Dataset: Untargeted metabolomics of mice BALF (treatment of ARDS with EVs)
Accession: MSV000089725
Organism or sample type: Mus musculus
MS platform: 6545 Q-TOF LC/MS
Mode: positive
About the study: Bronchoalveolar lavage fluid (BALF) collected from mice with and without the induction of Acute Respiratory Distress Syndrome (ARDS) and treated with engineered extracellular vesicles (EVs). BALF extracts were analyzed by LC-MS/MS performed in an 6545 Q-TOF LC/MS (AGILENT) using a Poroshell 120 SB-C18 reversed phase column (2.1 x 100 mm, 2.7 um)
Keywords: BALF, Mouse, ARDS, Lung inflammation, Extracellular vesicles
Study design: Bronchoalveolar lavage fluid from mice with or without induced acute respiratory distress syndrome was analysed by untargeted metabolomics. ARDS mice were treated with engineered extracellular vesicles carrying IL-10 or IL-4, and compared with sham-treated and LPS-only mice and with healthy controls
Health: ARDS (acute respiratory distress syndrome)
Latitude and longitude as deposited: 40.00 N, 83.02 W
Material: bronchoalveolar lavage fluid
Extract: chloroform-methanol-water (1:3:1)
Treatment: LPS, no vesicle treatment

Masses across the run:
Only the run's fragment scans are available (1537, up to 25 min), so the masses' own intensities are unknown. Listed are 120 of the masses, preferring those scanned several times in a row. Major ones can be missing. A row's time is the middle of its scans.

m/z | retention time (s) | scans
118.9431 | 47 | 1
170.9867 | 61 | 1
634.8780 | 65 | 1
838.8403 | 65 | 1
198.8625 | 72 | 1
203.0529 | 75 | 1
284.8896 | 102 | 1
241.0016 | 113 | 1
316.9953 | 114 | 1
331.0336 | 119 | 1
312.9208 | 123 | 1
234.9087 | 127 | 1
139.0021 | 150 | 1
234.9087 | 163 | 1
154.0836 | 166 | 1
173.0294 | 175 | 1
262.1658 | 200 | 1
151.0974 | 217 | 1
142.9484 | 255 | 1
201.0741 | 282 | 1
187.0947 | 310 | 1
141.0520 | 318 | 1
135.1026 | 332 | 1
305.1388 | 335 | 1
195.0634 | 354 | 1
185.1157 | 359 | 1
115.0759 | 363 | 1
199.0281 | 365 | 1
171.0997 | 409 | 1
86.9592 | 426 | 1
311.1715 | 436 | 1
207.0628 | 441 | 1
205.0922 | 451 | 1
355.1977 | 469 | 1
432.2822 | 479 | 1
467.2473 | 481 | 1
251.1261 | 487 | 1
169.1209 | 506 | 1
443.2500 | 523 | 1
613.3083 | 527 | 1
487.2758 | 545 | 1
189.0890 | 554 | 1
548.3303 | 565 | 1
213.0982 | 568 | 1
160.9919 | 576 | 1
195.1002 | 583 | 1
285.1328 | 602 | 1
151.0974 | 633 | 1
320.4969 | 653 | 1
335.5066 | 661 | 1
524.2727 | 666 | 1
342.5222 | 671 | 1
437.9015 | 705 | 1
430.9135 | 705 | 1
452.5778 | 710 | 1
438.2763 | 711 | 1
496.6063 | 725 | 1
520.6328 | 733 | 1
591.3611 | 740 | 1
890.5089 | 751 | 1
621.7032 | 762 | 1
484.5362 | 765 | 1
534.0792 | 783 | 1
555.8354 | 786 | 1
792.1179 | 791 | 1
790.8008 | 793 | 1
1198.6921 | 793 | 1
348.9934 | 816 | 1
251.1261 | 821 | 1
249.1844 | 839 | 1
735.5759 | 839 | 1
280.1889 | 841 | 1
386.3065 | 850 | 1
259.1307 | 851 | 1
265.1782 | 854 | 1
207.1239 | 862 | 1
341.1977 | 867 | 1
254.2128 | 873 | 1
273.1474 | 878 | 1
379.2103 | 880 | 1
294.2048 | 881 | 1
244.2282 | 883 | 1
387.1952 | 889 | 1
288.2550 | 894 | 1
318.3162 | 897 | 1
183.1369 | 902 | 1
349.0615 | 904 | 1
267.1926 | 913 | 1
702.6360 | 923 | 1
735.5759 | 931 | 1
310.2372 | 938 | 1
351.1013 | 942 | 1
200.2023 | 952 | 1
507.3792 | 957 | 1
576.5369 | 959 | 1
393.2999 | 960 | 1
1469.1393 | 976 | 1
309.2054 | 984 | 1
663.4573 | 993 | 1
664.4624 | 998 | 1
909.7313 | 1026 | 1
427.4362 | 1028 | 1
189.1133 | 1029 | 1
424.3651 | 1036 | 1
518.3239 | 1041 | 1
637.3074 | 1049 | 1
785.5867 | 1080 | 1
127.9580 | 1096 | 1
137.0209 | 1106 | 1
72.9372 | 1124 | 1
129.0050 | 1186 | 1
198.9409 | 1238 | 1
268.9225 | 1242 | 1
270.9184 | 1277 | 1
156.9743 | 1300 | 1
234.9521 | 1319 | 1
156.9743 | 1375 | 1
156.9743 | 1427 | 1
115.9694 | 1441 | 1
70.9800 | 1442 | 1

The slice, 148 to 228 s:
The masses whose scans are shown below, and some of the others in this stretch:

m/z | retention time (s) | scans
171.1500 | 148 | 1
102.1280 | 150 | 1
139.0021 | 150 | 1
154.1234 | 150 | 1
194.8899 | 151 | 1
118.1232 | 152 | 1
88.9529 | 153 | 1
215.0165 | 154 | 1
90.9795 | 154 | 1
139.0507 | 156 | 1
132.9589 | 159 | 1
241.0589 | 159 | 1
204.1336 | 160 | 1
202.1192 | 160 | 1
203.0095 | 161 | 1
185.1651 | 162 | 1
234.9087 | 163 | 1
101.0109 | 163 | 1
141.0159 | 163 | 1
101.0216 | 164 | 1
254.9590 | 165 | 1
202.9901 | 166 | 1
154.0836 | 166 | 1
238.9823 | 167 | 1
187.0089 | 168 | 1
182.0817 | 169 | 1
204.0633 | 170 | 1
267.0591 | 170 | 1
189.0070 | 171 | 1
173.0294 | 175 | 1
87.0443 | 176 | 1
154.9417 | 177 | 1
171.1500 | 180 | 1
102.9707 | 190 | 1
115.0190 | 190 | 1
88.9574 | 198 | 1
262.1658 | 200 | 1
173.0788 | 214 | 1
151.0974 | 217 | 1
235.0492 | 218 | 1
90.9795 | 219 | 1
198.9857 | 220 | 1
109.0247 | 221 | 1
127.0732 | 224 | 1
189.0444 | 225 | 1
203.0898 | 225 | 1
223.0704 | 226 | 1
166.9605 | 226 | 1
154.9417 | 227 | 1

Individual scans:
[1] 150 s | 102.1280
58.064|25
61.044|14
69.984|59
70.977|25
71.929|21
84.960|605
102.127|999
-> Composition C6H16N+; not identified further.

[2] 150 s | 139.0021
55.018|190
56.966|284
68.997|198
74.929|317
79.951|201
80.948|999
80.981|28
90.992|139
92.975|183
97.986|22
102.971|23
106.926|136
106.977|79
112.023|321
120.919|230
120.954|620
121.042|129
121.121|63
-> Ion formula probably C6H3O4+. This scan alone may not settle the call. Some main peaks are unassigned, so the spectrum may be mixed.

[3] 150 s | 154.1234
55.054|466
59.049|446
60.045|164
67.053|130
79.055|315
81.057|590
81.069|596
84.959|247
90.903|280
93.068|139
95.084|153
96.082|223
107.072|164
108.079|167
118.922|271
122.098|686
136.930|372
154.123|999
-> Composition C9H16NO+; not identified further.
Peaks: 55.054 C4H7+ (loss of C5H9NO) | 59.049 C3H7O+ (loss of C6H9N) | 60.045 C2H6NO+ (loss of C7H10) | 79.055 C6H7+ (loss of C3H9NO) | 81.069 C6H9+ (loss of C3H7NO) | 96.082 C6H10N+ (loss of C3H6O) | 107.072 C7H9N+• | 154.123 C9H16NO+ (precursor)
Possible structures for C9H15NO [M+H]+ (probability): Pseudopelletierine, CN1C2CCCC1CC(=O)C2 21% | 6-methoxy-2,3,5,6,7,7a-hexahydro-1H-indole, COC1CC=C2CCNC2C1 7% | 2-hydroxy-3,3-dimethyl-2-azabicyclo[2.2.2]oct-5-ene, CC1(C)C2C=CC(CC2)N1O 6% | other 66%

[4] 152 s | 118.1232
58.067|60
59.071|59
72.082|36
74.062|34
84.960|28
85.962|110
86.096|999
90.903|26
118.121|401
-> Composition C6H16NO+; not identified further. This scan alone may not settle the call.
Peaks: 86.096 C5H12N+ (loss of CH4O)
Possible structures for C6H15NO [M+H]+ (probability): N,N-diethylethanamine oxide, CC[N+]([O-])(CC)CC 28% | other 72%

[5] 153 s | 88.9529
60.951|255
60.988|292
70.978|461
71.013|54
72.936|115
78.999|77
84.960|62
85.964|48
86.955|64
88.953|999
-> Likely inorganic or metal-containing ion.

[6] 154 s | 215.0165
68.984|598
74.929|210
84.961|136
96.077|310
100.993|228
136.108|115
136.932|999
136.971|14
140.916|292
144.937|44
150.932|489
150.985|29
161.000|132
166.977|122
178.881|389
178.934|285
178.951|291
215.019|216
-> Ion formula probably C6H8NaO7+. Another ion of the same compound would help confirm this. Some main peaks are unassigned, so the spectrum may be mixed.

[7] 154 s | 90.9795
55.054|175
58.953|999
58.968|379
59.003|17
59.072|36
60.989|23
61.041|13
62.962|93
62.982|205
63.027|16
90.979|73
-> Likely inorganic or metal-containing ion.

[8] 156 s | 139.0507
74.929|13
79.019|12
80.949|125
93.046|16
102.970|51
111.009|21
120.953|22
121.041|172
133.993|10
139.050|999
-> Ion C6H7N2O2+, likely [M+H]+ of C6H6N2O2; structure open.

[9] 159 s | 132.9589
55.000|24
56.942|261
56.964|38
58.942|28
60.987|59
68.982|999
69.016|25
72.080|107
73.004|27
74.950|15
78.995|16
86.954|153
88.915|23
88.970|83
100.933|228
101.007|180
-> Likely inorganic or metal-containing ion.

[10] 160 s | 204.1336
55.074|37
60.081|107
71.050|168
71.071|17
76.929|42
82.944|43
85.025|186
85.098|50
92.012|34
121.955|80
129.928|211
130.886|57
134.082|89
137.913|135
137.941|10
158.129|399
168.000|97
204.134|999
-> Composition C8H18N3O3+; not identified further. This scan alone may not settle the call.

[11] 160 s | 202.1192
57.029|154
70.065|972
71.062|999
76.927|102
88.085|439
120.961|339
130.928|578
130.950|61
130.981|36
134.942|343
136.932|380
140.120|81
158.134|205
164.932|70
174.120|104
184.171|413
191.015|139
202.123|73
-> Likely 2-Oxo-5-(3,3-dimethylguanidine-1-yl)pentanoic acid, CN(C)C(N)=NCCCC(=O)C(=O)O (C8H15N3O3, [M+H]+). Some main peaks are unassigned, so the spectrum may be mixed.

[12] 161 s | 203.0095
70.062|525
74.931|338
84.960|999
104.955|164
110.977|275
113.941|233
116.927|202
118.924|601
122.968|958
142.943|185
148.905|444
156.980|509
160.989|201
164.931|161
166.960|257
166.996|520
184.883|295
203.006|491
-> Formula: undetermined. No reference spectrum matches.

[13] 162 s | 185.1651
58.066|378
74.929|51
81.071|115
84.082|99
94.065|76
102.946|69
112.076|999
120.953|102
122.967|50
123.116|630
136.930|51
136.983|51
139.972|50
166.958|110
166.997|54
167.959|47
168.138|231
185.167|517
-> Composition C10H21N2O+; not identified further. This scan alone may not settle the call.
Peaks: 58.066 C3H8N+ | 81.071 C6H9+ | 94.065 C6H8N+ | 112.076 C6H10NO+ (loss of C4H11N) | 168.138 C10H18NO+ (loss of NH3) | 185.167 C10H21N2O+ (precursor)

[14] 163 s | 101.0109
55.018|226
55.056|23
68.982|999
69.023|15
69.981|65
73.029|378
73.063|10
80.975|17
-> Likely inorganic or metal-containing ion.

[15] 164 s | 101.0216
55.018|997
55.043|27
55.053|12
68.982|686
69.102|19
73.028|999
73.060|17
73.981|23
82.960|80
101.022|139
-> Ion C4H5O3+, likely [M+H]+ of C4H4O3; structure open.
Peaks: 55.018 C3H3O+ (loss of CH2O2) | 73.028 C3H5O2+ (loss of CO) | 101.022 C4H5O3+ (precursor)

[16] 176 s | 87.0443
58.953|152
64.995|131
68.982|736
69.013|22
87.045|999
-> Ion formula probably C4H7O2+. This scan alone may not settle the call.

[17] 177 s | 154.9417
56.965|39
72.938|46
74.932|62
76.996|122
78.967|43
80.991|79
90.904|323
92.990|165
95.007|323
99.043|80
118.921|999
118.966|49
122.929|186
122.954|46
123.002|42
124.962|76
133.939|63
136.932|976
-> Likely inorganic or metal-containing ion.

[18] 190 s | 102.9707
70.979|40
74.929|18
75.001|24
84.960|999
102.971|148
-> Likely inorganic or metal-containing ion.

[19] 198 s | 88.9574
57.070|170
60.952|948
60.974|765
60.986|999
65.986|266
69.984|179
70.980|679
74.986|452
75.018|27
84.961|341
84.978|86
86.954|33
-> Likely inorganic or metal-containing ion. This scan alone may not settle the call.

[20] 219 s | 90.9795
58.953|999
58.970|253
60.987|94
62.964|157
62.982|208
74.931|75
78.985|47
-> Likely inorganic or metal-containing ion.

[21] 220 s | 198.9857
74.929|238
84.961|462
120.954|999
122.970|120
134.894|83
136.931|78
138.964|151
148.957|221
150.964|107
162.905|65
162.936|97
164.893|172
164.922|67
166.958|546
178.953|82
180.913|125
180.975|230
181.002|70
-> Likely inorganic or metal-containing ion.

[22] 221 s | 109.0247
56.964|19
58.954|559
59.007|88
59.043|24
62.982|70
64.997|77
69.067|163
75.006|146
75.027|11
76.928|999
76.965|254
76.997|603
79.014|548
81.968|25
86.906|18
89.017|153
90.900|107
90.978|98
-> Neutral losses: HF to 89.017, CH2O to 79.014, CH4O to 76.997. Formula: undetermined. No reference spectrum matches.

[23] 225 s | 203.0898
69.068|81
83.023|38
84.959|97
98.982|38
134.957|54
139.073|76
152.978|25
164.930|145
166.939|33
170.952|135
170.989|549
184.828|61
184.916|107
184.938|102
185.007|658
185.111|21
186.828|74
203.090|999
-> Neutral losses: CH2O2 + H2O to 139.073. Formula: undetermined. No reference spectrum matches.

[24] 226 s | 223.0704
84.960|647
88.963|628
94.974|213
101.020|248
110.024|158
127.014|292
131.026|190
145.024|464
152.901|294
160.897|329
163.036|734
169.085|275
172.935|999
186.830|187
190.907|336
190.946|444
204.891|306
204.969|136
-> Neutral losses: C6H6 to 145.024. Formula: undetermined. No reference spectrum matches.

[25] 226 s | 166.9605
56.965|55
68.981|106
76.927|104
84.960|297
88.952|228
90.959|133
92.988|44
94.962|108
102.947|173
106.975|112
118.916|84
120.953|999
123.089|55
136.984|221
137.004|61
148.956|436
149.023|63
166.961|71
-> Likely inorganic or metal-containing ion.

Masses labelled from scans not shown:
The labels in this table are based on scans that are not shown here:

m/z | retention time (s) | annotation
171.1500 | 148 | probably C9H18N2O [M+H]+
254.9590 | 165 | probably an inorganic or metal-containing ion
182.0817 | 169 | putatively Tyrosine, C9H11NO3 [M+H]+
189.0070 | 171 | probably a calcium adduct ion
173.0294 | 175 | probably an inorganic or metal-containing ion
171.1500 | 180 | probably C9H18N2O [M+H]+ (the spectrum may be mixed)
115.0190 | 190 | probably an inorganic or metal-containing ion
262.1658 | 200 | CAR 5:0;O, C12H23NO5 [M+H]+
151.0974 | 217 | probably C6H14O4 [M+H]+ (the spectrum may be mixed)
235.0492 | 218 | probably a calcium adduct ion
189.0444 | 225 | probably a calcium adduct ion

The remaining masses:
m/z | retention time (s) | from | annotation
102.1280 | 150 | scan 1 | probably C6H16N+
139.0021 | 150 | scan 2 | tentatively C6H3O4+ (the spectrum may be mixed)
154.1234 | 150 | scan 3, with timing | probably [M+H-NH3]+ of the molecule that gives 171.1500 (C9H18N2O)
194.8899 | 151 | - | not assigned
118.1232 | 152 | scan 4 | probably C6H16NO+
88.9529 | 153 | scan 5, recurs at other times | probably an inorganic or metal-containing ion (perhaps background, or a peak's tail)
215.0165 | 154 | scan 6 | tentatively C6H8NaO7+ (the spectrum may be mixed)
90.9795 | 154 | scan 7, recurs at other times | probably an inorganic or metal-containing ion (perhaps background, or a peak's tail)
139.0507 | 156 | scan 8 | probably C6H6N2O2 [M+H]+
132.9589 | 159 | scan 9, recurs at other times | probably an inorganic or metal-containing ion (perhaps background, or a peak's tail)
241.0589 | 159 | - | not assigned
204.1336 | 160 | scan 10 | probably C8H18N3O3+
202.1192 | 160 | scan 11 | likely 2-Oxo-5-(3,3-dimethylguanidine-1-yl)pentanoic acid, C8H15N3O3 [M+H]+ (the spectrum may be mixed)
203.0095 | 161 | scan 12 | not assigned
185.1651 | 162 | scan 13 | probably C10H21N2O+
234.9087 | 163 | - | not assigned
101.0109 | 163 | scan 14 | probably an inorganic or metal-containing ion
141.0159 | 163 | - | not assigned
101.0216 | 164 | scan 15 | probably C4H4O3 [M+H]+
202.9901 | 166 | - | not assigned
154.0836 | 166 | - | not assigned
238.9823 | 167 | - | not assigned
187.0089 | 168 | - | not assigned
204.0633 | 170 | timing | probably [M+Na]+ of the molecule that gives 182.0817 (putatively Tyrosine)
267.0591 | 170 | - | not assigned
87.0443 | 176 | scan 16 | tentatively C4H7O2+
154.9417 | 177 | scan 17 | probably an inorganic or metal-containing ion
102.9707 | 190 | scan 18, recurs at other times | probably an inorganic or metal-containing ion (perhaps background, or a peak's tail)
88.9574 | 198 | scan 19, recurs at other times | probably an inorganic or metal-containing ion (perhaps background, or a peak's tail)
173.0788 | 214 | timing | probably [M+Na]+ of the molecule that gives 151.0974 (C6H14O4)
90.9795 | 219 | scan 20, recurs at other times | probably an inorganic or metal-containing ion (perhaps background, or a peak's tail)
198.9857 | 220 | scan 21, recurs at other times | probably an inorganic or metal-containing ion (perhaps background, or a peak's tail)
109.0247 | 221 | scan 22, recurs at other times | not assigned (perhaps background, or a peak's tail)
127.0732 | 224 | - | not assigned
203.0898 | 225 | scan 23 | not assigned
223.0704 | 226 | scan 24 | not assigned
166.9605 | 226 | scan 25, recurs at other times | probably an inorganic or metal-containing ion (perhaps background, or a peak's tail)
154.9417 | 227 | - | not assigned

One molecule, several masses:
- At 148 s, 2 masses probably come from one molecule, C9H18N2O: 171.1500 [M+H]+ and 154.1234 [M+H-NH3]+.
- At 169 s, 2 masses probably come from one molecule, putatively Tyrosine (C9H11NO3): 182.0817 [M+H]+ and 204.0633 [M+Na]+.
- At 217 s, 2 masses probably come from one molecule, C6H14O4: 151.0974 [M+H]+ and 173.0788 [M+Na]+.